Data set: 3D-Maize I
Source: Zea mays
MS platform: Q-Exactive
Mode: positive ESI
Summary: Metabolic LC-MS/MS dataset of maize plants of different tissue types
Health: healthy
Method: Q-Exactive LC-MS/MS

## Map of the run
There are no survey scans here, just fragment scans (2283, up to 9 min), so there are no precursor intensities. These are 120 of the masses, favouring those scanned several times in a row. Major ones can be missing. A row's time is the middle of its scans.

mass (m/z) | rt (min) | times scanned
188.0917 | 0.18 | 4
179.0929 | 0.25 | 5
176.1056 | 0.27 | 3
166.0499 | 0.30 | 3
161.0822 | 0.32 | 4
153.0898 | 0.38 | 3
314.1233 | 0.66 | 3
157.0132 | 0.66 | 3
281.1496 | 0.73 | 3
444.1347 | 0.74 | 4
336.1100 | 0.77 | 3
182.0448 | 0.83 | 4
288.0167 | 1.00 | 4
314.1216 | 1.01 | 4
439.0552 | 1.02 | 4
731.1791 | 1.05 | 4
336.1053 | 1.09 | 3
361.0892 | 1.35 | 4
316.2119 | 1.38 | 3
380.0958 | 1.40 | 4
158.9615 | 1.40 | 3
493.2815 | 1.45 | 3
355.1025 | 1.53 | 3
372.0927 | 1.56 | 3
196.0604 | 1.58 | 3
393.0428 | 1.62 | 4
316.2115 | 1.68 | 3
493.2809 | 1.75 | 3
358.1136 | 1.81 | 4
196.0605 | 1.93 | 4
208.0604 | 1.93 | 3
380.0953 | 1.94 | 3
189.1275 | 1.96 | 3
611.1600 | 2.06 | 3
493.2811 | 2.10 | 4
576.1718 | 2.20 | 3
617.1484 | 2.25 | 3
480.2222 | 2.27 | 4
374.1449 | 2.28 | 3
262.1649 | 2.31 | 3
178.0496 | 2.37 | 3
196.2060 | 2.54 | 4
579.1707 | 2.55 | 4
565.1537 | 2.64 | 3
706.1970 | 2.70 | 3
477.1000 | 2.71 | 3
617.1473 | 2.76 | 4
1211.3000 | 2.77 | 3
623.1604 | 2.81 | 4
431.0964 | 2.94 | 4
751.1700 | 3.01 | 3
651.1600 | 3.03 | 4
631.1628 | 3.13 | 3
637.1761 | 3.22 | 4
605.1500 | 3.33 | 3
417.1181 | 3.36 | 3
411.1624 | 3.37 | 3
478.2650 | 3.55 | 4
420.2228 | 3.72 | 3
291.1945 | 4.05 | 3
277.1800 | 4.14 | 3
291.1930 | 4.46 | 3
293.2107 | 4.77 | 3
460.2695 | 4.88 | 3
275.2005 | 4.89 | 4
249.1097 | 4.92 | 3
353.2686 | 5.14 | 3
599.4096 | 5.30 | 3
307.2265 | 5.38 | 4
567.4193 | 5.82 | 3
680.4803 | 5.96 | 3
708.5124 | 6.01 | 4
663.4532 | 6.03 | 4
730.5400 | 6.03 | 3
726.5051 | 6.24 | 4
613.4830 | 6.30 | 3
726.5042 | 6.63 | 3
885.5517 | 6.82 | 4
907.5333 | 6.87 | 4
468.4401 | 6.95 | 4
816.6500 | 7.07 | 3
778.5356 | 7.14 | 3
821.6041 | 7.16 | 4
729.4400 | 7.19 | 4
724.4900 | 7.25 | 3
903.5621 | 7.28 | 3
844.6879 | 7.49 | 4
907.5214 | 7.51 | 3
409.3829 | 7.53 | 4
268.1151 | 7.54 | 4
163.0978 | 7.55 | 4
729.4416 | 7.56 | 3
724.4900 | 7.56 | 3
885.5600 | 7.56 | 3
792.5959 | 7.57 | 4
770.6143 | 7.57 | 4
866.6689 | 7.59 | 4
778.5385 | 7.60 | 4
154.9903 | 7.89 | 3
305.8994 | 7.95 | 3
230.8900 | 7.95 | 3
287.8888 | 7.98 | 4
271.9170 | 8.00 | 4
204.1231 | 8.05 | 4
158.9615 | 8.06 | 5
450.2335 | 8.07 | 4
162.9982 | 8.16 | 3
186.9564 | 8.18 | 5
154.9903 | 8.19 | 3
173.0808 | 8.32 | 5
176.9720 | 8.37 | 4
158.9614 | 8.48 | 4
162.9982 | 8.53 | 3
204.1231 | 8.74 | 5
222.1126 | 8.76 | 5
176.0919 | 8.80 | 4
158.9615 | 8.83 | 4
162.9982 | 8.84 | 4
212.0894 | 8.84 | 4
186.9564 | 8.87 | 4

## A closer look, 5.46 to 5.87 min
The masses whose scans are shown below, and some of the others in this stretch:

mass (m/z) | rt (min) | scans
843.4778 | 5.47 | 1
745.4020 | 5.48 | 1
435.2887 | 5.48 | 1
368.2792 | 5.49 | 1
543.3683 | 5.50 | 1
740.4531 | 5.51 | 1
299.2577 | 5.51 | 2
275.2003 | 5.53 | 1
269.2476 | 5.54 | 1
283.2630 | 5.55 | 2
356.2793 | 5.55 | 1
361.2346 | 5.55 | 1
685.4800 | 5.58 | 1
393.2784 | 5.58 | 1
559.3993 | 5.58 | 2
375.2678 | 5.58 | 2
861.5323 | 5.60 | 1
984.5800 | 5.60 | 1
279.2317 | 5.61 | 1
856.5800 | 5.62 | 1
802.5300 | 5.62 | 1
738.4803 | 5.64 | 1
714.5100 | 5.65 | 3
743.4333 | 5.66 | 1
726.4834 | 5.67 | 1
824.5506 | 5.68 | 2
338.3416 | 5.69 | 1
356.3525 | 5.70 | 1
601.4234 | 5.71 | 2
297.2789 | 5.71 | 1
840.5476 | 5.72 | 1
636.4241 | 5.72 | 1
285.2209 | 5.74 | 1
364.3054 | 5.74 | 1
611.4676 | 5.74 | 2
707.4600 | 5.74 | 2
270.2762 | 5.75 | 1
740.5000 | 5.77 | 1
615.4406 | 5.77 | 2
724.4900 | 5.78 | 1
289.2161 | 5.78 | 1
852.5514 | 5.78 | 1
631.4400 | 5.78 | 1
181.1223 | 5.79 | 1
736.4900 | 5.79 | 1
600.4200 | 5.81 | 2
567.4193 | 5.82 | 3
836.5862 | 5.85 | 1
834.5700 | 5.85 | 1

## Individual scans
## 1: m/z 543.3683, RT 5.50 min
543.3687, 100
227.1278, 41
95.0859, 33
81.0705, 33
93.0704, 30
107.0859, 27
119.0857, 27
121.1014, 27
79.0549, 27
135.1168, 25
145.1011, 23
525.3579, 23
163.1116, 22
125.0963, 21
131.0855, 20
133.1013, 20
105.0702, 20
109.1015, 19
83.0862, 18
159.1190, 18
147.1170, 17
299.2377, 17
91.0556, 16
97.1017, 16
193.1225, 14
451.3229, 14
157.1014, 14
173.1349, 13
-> The ion is C33H51O6+. (p = 0.98).
Peaks:
79.0549 = C6H7+
81.0705 = C6H9+
83.0862 = C6H11+
93.0704 = C7H9+
95.0859 = C7H11+
97.1017 = C7H13+
105.0702 = C8H9+
107.0859 = C8H11+
109.1015 = C8H13+
119.0857 = C9H11+
125.0963 = C8H13O+
131.0855 = C10H11+
133.1013 = C10H13+
135.1168 = C10H15+
145.1011 = C11H13+
147.1170 = C11H15+
157.1014 = C12H13+
163.1116 = C11H15O+
193.1225 = C12H17O2+
227.1278 = C12H19O4+
299.2377 = C21H31O+
451.3229 = C30H43O3+
525.3579 = C33H49O5+
543.3687 = C33H51O6+ precursor

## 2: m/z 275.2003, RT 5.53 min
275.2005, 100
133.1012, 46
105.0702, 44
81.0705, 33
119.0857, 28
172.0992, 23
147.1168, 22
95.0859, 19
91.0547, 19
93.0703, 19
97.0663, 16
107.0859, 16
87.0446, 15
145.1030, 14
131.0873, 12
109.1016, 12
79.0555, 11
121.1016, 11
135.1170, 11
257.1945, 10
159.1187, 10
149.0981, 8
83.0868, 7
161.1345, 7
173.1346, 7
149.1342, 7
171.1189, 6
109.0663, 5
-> The ion is C18H27O2+. (p = 1.00). Likely class: Fatty Acyls.
Peaks:
81.0705 = C6H9+
87.0446 = C4H7O2+
91.0547 = C7H7+
93.0703 = C7H9+
95.0859 = C7H11+
105.0702 = C8H9+
107.0859 = C8H11+
109.1016 = C8H13+
119.0857 = C9H11+
133.1012 = C10H13+
135.1170 = C10H15+
147.1168 = C11H15+
275.2005 = C18H27O2+ precursor

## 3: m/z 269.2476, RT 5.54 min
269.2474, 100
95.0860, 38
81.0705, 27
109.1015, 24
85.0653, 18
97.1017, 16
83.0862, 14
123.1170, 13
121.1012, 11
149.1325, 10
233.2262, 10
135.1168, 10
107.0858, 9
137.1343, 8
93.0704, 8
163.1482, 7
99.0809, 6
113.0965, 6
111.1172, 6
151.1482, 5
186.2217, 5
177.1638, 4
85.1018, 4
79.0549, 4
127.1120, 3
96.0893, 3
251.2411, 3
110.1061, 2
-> Likely formula C17H32O2 ([M+H]+, ion C17H33O2+). (p = 0.82).
Peaks:
79.0549 = C6H7+
81.0705 = C6H9+
83.0862 = C6H11+
85.0653 = C5H9O+
85.1018 = C6H13+
93.0704 = C7H9+
95.0860 = C7H11+
97.1017 = C7H13+
99.0809 = C6H11O+
107.0858 = C8H11+
109.1015 = C8H13+
111.1172 = C8H15+
113.0965 = C7H13O+
123.1170 = C9H15+
127.1120 = C8H15O+
135.1168 = C10H15+
151.1482 = C11H19+
233.2262 = C17H29+
269.2474 = C17H33O2+ precursor

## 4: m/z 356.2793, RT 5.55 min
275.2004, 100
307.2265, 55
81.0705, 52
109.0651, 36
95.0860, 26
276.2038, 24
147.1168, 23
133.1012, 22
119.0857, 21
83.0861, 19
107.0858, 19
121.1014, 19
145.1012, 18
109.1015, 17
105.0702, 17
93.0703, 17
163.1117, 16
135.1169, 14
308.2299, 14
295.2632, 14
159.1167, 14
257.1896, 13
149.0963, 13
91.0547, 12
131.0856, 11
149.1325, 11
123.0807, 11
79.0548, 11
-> Likely formula C20H34O4 ([M+NH4]+, ion C20H38NO4+). (p = 0.93).
Peaks:
79.0548 = C6H7+
81.0705 = C6H9+
83.0861 = C6H11+
91.0547 = C7H7+
93.0703 = C7H9+
95.0860 = C7H11+
105.0702 = C8H9+
107.0858 = C8H11+
109.0651 = C7H9O+
109.1015 = C8H13+
119.0857 = C9H11+
123.0807 = C8H11O+
131.0856 = C10H11+
133.1012 = C10H13+
135.1169 = C10H15+
145.1012 = C11H13+
147.1168 = C11H15+
149.0963 = C10H13O+
149.1325 = C11H17+
159.1167 = C12H15+
163.1117 = C11H15O+
257.1896 = C18H25O+
275.2004 = C18H27O2+
295.2632 = C19H35O2+
307.2265 = C19H31O3+

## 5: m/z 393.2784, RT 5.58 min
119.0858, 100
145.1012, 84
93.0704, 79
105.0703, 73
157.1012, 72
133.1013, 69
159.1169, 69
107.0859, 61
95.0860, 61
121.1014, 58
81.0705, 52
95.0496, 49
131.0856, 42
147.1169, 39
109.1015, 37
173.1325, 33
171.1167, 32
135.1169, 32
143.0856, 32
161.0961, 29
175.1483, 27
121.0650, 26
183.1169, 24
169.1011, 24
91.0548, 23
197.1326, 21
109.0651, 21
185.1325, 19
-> Likely formula C27H36O2 ([M+H]+, ion C27H37O2+). (p = 0.75). Likely class: Prenol lipids.
Structure candidates for C27H36O2 [M+H]+, most likely first:
3-hydroxy-10'-apo-alpha-carotenal, CC(C=CC=O)=CC=CC=C(C)C=CC=C(C)C=CC1C(C)=CC(O)CC1(C)C, p=37%
other, p=63%
Peaks:
81.0705 = C6H9+
91.0548 = C7H7+
93.0704 = C7H9+
95.0496 = C6H7O+
95.0860 = C7H11+
105.0703 = C8H9+
107.0859 = C8H11+
109.0651 = C7H9O+
109.1015 = C8H13+
119.0858 = C9H11+
121.0650 = C8H9O+
131.0856 = C10H11+
133.1013 = C10H13+
135.1169 = C10H15+
143.0856 = C11H11+
145.1012 = C11H13+
147.1169 = C11H15+
157.1012 = C12H13+
159.1169 = C12H15+
161.0961 = C11H13O+
169.1011 = C13H13+
171.1167 = C13H15+
173.1325 = C13H17+
175.1483 = C13H19+
183.1169 = C14H15+
185.1325 = C14H17+
197.1326 = C15H17+

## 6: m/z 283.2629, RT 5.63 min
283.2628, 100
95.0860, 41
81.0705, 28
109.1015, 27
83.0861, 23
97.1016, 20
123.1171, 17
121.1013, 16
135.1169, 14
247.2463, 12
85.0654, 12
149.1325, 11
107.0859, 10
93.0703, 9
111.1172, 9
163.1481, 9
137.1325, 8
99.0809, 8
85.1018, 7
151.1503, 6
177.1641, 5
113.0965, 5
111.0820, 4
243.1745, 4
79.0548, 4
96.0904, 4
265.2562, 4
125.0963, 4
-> [M+H]+ of C18H34O2. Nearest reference: FA 18:1; the fit is partial. Class: fatty acid.
Peaks:
79.0548 = C6H7+
81.0705 = C6H9+
83.0861 = C6H11+
85.0654 = C5H9O+
85.1018 = C6H13+
93.0703 = C7H9+
95.0860 = C7H11+
97.1016 = C7H13+
99.0809 = C6H11O+
107.0859 = C8H11+
109.1015 = C8H13+
111.1172 = C8H15+
113.0965 = C7H13O+
123.1171 = C9H15+
125.0963 = C8H13O+
135.1169 = C10H15+
137.1325 = C10H17+
149.1325 = C11H17+
283.2628 = C18H35O2+ precursor

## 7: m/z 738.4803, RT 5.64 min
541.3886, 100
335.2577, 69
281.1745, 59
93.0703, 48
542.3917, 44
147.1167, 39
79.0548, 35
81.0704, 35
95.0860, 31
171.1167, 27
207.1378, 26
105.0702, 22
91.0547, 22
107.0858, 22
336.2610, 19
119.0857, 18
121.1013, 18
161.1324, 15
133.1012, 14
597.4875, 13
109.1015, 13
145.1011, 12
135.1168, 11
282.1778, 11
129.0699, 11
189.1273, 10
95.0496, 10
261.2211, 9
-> Best ion formula, uncertain: C40H68NO11+. Another ion of the same compound would help confirm this. (p = 0.70).
Peaks:
79.0548 = C6H7+
81.0704 = C6H9+
91.0547 = C7H7+
93.0703 = C7H9+
95.0496 = C6H7O+
95.0860 = C7H11+
105.0702 = C8H9+
107.0858 = C8H11+
109.1015 = C8H13+
119.0857 = C9H11+
129.0699 = C10H9+
133.1012 = C10H13+
135.1168 = C10H15+
145.1011 = C11H13+
147.1167 = C11H15+
161.1324 = C12H17+
171.1167 = C13H15+
189.1273 = C13H17O+
207.1378 = C13H19O2+
261.2211 = C18H29O+
281.1745 = C16H25O4+
335.2577 = C21H35O3+
541.3886 = C34H53O5+
597.4875 = C39H65O4+

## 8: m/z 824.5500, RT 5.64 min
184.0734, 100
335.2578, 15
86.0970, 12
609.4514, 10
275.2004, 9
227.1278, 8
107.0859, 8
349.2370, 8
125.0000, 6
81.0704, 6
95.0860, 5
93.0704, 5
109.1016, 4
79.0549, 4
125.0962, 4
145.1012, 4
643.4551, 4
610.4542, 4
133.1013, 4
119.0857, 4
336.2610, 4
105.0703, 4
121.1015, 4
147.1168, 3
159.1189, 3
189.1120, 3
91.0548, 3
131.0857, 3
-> Small ions: 107.0859 C8H11+, 95.0860 C7H11+, 93.0704 C7H9+, 86.0970 C5H12N+, 81.0704 C6H9+.

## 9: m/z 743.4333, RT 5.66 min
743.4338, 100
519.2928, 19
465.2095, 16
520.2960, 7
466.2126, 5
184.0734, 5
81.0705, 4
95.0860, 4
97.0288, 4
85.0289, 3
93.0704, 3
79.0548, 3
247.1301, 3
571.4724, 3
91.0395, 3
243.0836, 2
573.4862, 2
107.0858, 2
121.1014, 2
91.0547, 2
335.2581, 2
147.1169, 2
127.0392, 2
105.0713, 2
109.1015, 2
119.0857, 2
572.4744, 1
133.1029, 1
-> Best ion formula, uncertain: C40H64NaO11+. (p = 0.72).
Peaks:
79.0548 = C6H7+
81.0705 = C6H9+
85.0289 = C4H5O2+
91.0395 = C3H7O3+
91.0547 = C7H7+
93.0704 = C7H9+
95.0860 = C7H11+
97.0288 = C5H5O2+
107.0858 = C8H11+
109.1015 = C8H13+
119.0857 = C9H11+
127.0392 = C6H7O3+
147.1169 = C11H15+
243.0836 = C9H16NaO6+
247.1301 = C13H20NaO3+
465.2095 = C22H34NaO9+
519.2928 = C27H44NaO8+
743.4338 = C40H64NaO11+ precursor

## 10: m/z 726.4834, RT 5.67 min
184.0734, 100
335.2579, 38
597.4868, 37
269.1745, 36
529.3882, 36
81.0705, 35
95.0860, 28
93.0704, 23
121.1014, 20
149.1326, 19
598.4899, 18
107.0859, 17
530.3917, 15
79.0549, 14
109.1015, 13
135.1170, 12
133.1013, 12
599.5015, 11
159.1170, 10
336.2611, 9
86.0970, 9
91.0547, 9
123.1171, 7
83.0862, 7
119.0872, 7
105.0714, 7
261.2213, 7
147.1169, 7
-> Small ions: 159.1170 C12H15+, 149.1326 C11H17+, 147.1169 C11H15+, 135.1170 C10H15+, 133.1013 C10H13+, 123.1171 C9H15+, 109.1015 C8H13+, 107.0859 C8H11+, 95.0860 C7H11+, 93.0704 C7H9+, 91.0547 C7H7+, 86.0970 C5H12N+, 83.0862 C6H11+, 81.0705 C6H9+, 79.0549 C6H7+.

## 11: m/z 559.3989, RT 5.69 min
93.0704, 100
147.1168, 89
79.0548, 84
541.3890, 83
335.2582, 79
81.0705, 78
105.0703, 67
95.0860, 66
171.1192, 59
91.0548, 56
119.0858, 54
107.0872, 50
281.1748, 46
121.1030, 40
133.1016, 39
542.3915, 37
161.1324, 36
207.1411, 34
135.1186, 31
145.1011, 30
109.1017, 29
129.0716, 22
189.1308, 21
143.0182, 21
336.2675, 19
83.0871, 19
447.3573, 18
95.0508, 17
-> Best ion formula, uncertain: C34H55O6+. (p = 0.81).
Peaks:
79.0548 = C6H7+
81.0705 = C6H9+
91.0548 = C7H7+
93.0704 = C7H9+
95.0860 = C7H11+
105.0703 = C8H9+
109.1017 = C8H13+
119.0858 = C9H11+
133.1016 = C10H13+
145.1011 = C11H13+
147.1168 = C11H15+
161.1324 = C12H17+
281.1748 = C16H25O4+
335.2582 = C21H35O3+
336.2675 = C21H36O3+•
541.3890 = C34H53O5+

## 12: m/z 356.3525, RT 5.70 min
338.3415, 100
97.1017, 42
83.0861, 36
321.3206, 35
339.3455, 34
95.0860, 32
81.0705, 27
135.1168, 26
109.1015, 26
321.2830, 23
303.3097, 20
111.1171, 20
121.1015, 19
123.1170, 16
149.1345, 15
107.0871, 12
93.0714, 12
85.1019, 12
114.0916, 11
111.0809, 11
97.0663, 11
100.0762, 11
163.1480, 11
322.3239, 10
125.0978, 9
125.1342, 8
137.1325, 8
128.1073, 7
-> Likely formula C22H45NO2 ([M+H]+, ion C22H46NO2+). (p = 0.88). Likely class: Fatty Acyls.
Peaks:
81.0705 = C6H9+
83.0861 = C6H11+
85.1019 = C6H13+
95.0860 = C7H11+
97.1017 = C7H13+
100.0762 = C5H10NO+
109.1015 = C8H13+
111.0809 = C7H11O+
111.1171 = C8H15+
114.0916 = C6H12NO+
123.1170 = C9H15+
128.1073 = C7H14NO+
135.1168 = C10H15+
137.1325 = C10H17+
163.1480 = C12H19+
338.3415 = C22H44NO+

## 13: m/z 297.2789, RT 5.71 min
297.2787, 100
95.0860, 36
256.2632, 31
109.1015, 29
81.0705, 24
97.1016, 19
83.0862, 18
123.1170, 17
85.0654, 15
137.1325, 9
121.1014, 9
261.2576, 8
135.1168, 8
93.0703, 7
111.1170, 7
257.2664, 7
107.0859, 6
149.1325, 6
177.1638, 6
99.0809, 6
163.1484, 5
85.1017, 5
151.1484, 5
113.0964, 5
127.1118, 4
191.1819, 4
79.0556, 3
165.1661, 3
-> Likely formula C19H36O2 ([M+H]+, ion C19H37O2+). (p = 0.83).
Peaks:
81.0705 = C6H9+
83.0862 = C6H11+
85.0654 = C5H9O+
85.1017 = C6H13+
93.0703 = C7H9+
95.0860 = C7H11+
97.1016 = C7H13+
99.0809 = C6H11O+
107.0859 = C8H11+
109.1015 = C8H13+
111.1170 = C8H15+
113.0964 = C7H13O+
123.1170 = C9H15+
127.1118 = C8H15O+
135.1168 = C10H15+
137.1325 = C10H17+
149.1325 = C11H17+
151.1484 = C11H19+
163.1484 = C12H19+
261.2576 = C19H33+
297.2787 = C19H37O2+ precursor

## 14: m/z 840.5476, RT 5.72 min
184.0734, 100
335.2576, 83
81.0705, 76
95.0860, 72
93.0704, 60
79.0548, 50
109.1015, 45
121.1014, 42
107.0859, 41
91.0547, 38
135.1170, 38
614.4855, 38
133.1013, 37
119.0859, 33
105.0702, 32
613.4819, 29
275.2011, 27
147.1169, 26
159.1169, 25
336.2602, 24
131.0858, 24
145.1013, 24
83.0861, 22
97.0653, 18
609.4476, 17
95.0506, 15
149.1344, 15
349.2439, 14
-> Small ions: 159.1169 C12H15+, 147.1169 C11H15+, 145.1013 C11H13+, 135.1170 C10H15+, 133.1013 C10H13+, 131.0858 C10H11+, 119.0859 C9H11+, 109.1015 C8H13+, 107.0859 C8H11+, 105.0702 C8H9+, 97.0653 C6H9O+, 95.0860 C7H11+, 93.0704 C7H9+, 91.0547 C7H7+, 83.0861 C6H11+, 81.0705 C6H9+, 79.0548 C6H7+. Often a marker: 91.0547 (benzyl or tropylium); isomers are possible.

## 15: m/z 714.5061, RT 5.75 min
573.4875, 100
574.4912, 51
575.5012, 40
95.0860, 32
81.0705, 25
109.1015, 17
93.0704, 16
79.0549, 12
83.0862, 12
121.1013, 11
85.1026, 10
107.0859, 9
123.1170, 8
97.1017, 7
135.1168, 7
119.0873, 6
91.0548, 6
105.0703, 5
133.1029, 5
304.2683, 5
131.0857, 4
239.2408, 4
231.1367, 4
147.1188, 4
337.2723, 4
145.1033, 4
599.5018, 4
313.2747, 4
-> Fragments are those of a phosphatidylethanolamine. Mass fits PE 34:3, C39H72NO8P, as [M+H]+.
Peaks:
79.0549 = C6H7+
81.0705 = C6H9+
83.0862 = C6H11+
91.0548 = C7H7+
93.0704 = C7H9+
95.0860 = C7H11+
97.1017 = C7H13+
105.0703 = C8H9+
107.0859 = C8H11+
109.1015 = C8H13+
123.1170 = C9H15+
131.0857 = C10H11+
135.1168 = C10H15+
573.4875 = C37H65O4+

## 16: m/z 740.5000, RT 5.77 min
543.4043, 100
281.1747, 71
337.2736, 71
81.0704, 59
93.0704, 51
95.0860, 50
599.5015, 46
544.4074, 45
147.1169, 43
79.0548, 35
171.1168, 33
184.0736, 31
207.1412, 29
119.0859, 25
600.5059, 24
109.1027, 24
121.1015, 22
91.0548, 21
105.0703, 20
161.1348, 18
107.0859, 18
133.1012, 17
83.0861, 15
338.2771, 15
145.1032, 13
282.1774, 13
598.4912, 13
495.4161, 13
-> Small ions: 171.1168 C13H15+, 147.1169 C11H15+, 133.1012 C10H13+, 119.0859 C9H11+, 107.0859 C8H11+, 105.0703 C8H9+, 95.0860 C7H11+, 93.0704 C7H9+, 91.0548 C7H7+, 83.0861 C6H11+, 81.0704 C6H9+, 79.0548 C6H7+. Often a marker: 91.0548 (benzyl or tropylium); isomers are possible.

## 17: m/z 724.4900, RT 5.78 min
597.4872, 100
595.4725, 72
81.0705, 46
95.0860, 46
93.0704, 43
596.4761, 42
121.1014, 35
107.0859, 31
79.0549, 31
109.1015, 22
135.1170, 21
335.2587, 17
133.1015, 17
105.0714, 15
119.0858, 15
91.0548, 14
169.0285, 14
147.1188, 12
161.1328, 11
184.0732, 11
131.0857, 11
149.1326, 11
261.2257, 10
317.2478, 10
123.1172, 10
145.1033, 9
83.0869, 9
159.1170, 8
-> Best ion formula, uncertain: C40H71NO8P+. (p = 0.86).
Peaks:
79.0549 = C6H7+
81.0705 = C6H9+
91.0548 = C7H7+
93.0704 = C7H9+
95.0860 = C7H11+
107.0859 = C8H11+
109.1015 = C8H13+
119.0858 = C9H11+
123.1172 = C9H15+
131.0857 = C10H11+
133.1015 = C10H13+
135.1170 = C10H15+
149.1326 = C11H17+
159.1170 = C12H15+
161.1328 = C12H17+
184.0732 = C5H15NO4P+
317.2478 = C21H33O2+
335.2587 = C21H35O3+
597.4872 = C39H65O4+

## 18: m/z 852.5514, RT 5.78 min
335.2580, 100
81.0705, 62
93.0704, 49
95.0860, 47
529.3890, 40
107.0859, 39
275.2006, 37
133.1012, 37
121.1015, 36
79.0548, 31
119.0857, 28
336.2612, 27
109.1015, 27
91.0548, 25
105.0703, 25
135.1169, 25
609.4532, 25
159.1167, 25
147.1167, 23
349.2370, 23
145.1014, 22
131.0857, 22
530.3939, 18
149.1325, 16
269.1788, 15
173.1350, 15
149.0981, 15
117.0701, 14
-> Small ions: 159.1167 C12H15+, 149.1325 C11H17+, 147.1167 C11H15+, 145.1014 C11H13+, 135.1169 C10H15+, 133.1012 C10H13+, 131.0857 C10H11+, 119.0857 C9H11+, 117.0701 C9H9+, 109.1015 C8H13+, 107.0859 C8H11+, 105.0703 C8H9+, 95.0860 C7H11+, 93.0704 C7H9+, 91.0548 C7H7+, 81.0705 C6H9+, 79.0548 C6H7+. Often a marker: 91.0548 (benzyl or tropylium); isomers are possible.

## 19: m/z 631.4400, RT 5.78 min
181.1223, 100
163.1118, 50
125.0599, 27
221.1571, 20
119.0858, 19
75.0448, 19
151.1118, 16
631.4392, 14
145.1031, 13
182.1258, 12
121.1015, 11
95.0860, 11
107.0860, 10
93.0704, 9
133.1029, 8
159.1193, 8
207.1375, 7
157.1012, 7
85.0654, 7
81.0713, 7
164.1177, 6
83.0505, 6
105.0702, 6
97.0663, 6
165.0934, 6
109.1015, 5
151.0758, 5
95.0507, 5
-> Small ions: 157.1012 C12H13+, 125.0599 C7H9O2+, 119.0858 C9H11+, 109.1015 C8H13+, 107.0860 C8H11+, 105.0702 C8H9+, 95.0860 C7H11+, 93.0704 C7H9+, 85.0654 C5H9O+, 75.0448 C3H7O2+.

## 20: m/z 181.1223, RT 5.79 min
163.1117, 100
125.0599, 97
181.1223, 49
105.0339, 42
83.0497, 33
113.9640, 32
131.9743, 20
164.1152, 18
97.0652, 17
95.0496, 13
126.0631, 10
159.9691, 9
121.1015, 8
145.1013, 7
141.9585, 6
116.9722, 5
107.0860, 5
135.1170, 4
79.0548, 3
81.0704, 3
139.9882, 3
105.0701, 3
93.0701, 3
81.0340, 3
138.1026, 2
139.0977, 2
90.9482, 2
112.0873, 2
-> Likely formula C11H16O2 ([M+H]+, ion C11H17O2+). (p = 0.92).
Structure candidates for C11H16O2 [M+H]+, most likely first:
3-methyl-1-(7-oxabicyclo[2.2.1]heptan-2-yl)but-2-en-1-one, CC(C)=CC(=O)C1CC2CCC1O2, p=6%
2,2-dimethyl-5,6,7,8-tetrahydro-3H-chromen-4-one, CC1(C)CC(=O)C2=C(CCCC2)O1, p=6%
CC(C)=CC(=O)CC1CCCC1=O (in silico), p=3%
other, p=85%
Peaks:
83.0497 = C5H7O+
95.0496 = C6H7O+
97.0652 = C6H9O+
107.0860 = C8H11+
125.0599 = C7H9O2+
145.1013 = C11H13+
163.1117 = C11H15O+
181.1223 = C11H17O2+ precursor

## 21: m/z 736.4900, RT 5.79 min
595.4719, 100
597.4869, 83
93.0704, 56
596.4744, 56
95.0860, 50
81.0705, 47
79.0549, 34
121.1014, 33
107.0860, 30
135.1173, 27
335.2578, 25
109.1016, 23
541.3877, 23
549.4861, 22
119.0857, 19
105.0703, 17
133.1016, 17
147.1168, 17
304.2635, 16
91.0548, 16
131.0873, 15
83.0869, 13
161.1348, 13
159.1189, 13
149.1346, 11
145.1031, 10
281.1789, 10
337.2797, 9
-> Likely the lipid PE 34:3 (C39H72NO8P, [M+Na]+). Another ion of the same compound would help confirm this. (p = 0.76).
Peaks:
79.0549 = C6H7+
81.0705 = C6H9+
91.0548 = C7H7+
93.0704 = C7H9+
95.0860 = C7H11+
105.0703 = C8H9+
107.0860 = C8H11+
109.1016 = C8H13+
119.0857 = C9H11+
133.1016 = C10H13+
135.1173 = C10H15+
147.1168 = C11H15+
304.2635 = C20H34NO+
549.4861 = C33H66NaO4+

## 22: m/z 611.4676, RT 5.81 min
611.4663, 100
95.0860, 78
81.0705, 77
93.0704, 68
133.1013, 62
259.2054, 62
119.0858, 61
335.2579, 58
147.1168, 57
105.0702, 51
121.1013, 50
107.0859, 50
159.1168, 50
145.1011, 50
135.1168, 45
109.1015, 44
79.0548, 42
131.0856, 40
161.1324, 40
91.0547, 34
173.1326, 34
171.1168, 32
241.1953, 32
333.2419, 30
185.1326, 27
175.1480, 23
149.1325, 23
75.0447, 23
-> The ion is C39H63O5+. (p = 0.99).
Peaks:
75.0447 = C3H7O2+
79.0548 = C6H7+
81.0705 = C6H9+
91.0547 = C7H7+
93.0704 = C7H9+
95.0860 = C7H11+
105.0702 = C8H9+
107.0859 = C8H11+
109.1015 = C8H13+
119.0858 = C9H11+
131.0856 = C10H11+
133.1013 = C10H13+
135.1168 = C10H15+
145.1011 = C11H13+
147.1168 = C11H15+
149.1325 = C11H17+
159.1168 = C12H15+
161.1324 = C12H17+
171.1168 = C13H15+
173.1326 = C13H17+
175.1480 = C13H19+
185.1326 = C14H17+
241.1953 = C18H25+
259.2054 = C18H27O+
333.2419 = C21H33O3+
335.2579 = C21H35O3+
611.4663 = C39H63O5+ precursor

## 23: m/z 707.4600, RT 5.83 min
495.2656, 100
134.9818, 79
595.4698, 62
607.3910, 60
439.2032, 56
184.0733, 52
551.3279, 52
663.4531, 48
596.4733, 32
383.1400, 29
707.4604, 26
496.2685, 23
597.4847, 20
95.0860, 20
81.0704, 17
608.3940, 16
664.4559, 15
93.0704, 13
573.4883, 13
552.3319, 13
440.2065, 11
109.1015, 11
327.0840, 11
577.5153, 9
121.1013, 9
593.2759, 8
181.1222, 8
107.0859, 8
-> Small ions: 109.1015 C8H13+, 107.0859 C8H11+, 95.0860 C7H11+, 93.0704 C7H9+, 81.0704 C6H9+.

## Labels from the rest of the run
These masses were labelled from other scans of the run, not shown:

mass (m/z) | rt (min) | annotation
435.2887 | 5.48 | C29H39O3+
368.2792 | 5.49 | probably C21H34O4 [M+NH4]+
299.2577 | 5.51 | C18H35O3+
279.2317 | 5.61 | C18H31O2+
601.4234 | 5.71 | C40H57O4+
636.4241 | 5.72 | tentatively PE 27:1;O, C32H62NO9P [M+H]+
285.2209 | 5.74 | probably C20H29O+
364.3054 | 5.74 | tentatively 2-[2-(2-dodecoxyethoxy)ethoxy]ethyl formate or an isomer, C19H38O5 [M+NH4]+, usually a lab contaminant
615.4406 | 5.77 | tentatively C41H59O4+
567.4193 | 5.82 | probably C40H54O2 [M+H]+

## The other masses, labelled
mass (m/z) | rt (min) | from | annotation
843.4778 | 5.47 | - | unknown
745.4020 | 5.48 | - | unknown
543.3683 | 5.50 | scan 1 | C33H51O6+
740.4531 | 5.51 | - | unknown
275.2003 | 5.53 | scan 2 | C18H27O2+
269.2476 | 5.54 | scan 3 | probably C17H32O2 [M+H]+
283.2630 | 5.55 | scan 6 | tentatively FA 18:1 or an isomer, C18H34O2 [M+H]+
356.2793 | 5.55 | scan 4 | probably C20H34O4 [M+NH4]+
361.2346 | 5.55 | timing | probably [M+Na]+ of the molecule that gives 356.2793 (C20H34O4)
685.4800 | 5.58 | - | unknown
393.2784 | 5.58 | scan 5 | probably C27H36O2 [M+H]+
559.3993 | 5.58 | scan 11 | tentatively C34H55O6+
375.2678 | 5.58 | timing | probably [M+H-H2O]+ of the molecule that gives 393.2784 (C27H36O2)
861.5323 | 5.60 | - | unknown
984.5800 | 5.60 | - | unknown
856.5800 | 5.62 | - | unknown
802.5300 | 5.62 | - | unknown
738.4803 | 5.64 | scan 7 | tentatively C40H68NO11+
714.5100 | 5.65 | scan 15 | PE 34:3, C39H72NO8P [M+H]+
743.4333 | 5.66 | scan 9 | tentatively C40H64NaO11+
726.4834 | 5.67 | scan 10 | unknown
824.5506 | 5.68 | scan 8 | unknown
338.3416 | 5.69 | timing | probably [M+H-H2O]+ of the molecule that gives 356.3525 (C22H45NO2)
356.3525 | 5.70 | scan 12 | probably C22H45NO2 [M+H]+
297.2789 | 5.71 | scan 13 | probably C19H36O2 [M+H]+
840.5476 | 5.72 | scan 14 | unknown
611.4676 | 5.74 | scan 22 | C39H63O5+
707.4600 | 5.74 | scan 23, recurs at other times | unknown (perhaps background, or a peak's tail)
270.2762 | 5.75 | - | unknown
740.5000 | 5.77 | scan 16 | unknown
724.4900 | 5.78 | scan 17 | tentatively C40H71NO8P+
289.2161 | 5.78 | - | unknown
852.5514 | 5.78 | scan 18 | unknown
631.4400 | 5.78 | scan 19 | unknown
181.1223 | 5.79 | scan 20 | probably C11H16O2 [M+H]+
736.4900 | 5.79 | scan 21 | likely PE 34:3, C39H72NO8P [M+Na]+
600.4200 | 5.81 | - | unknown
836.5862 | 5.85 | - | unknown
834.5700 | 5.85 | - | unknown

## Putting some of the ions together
- At 5.55 min, 2 masses probably come from one molecule, C20H34O4: 356.2793 [M+NH4]+ and 361.2346 [M+Na]+.
- At 5.58 min, 2 masses probably come from one molecule, C27H36O2: 393.2784 [M+H]+ and 375.2678 [M+H-H2O]+.
- At 5.70 min, 2 masses probably come from one molecule, C22H45NO2: 356.3525 [M+H]+ and 338.3416 [M+H-H2O]+.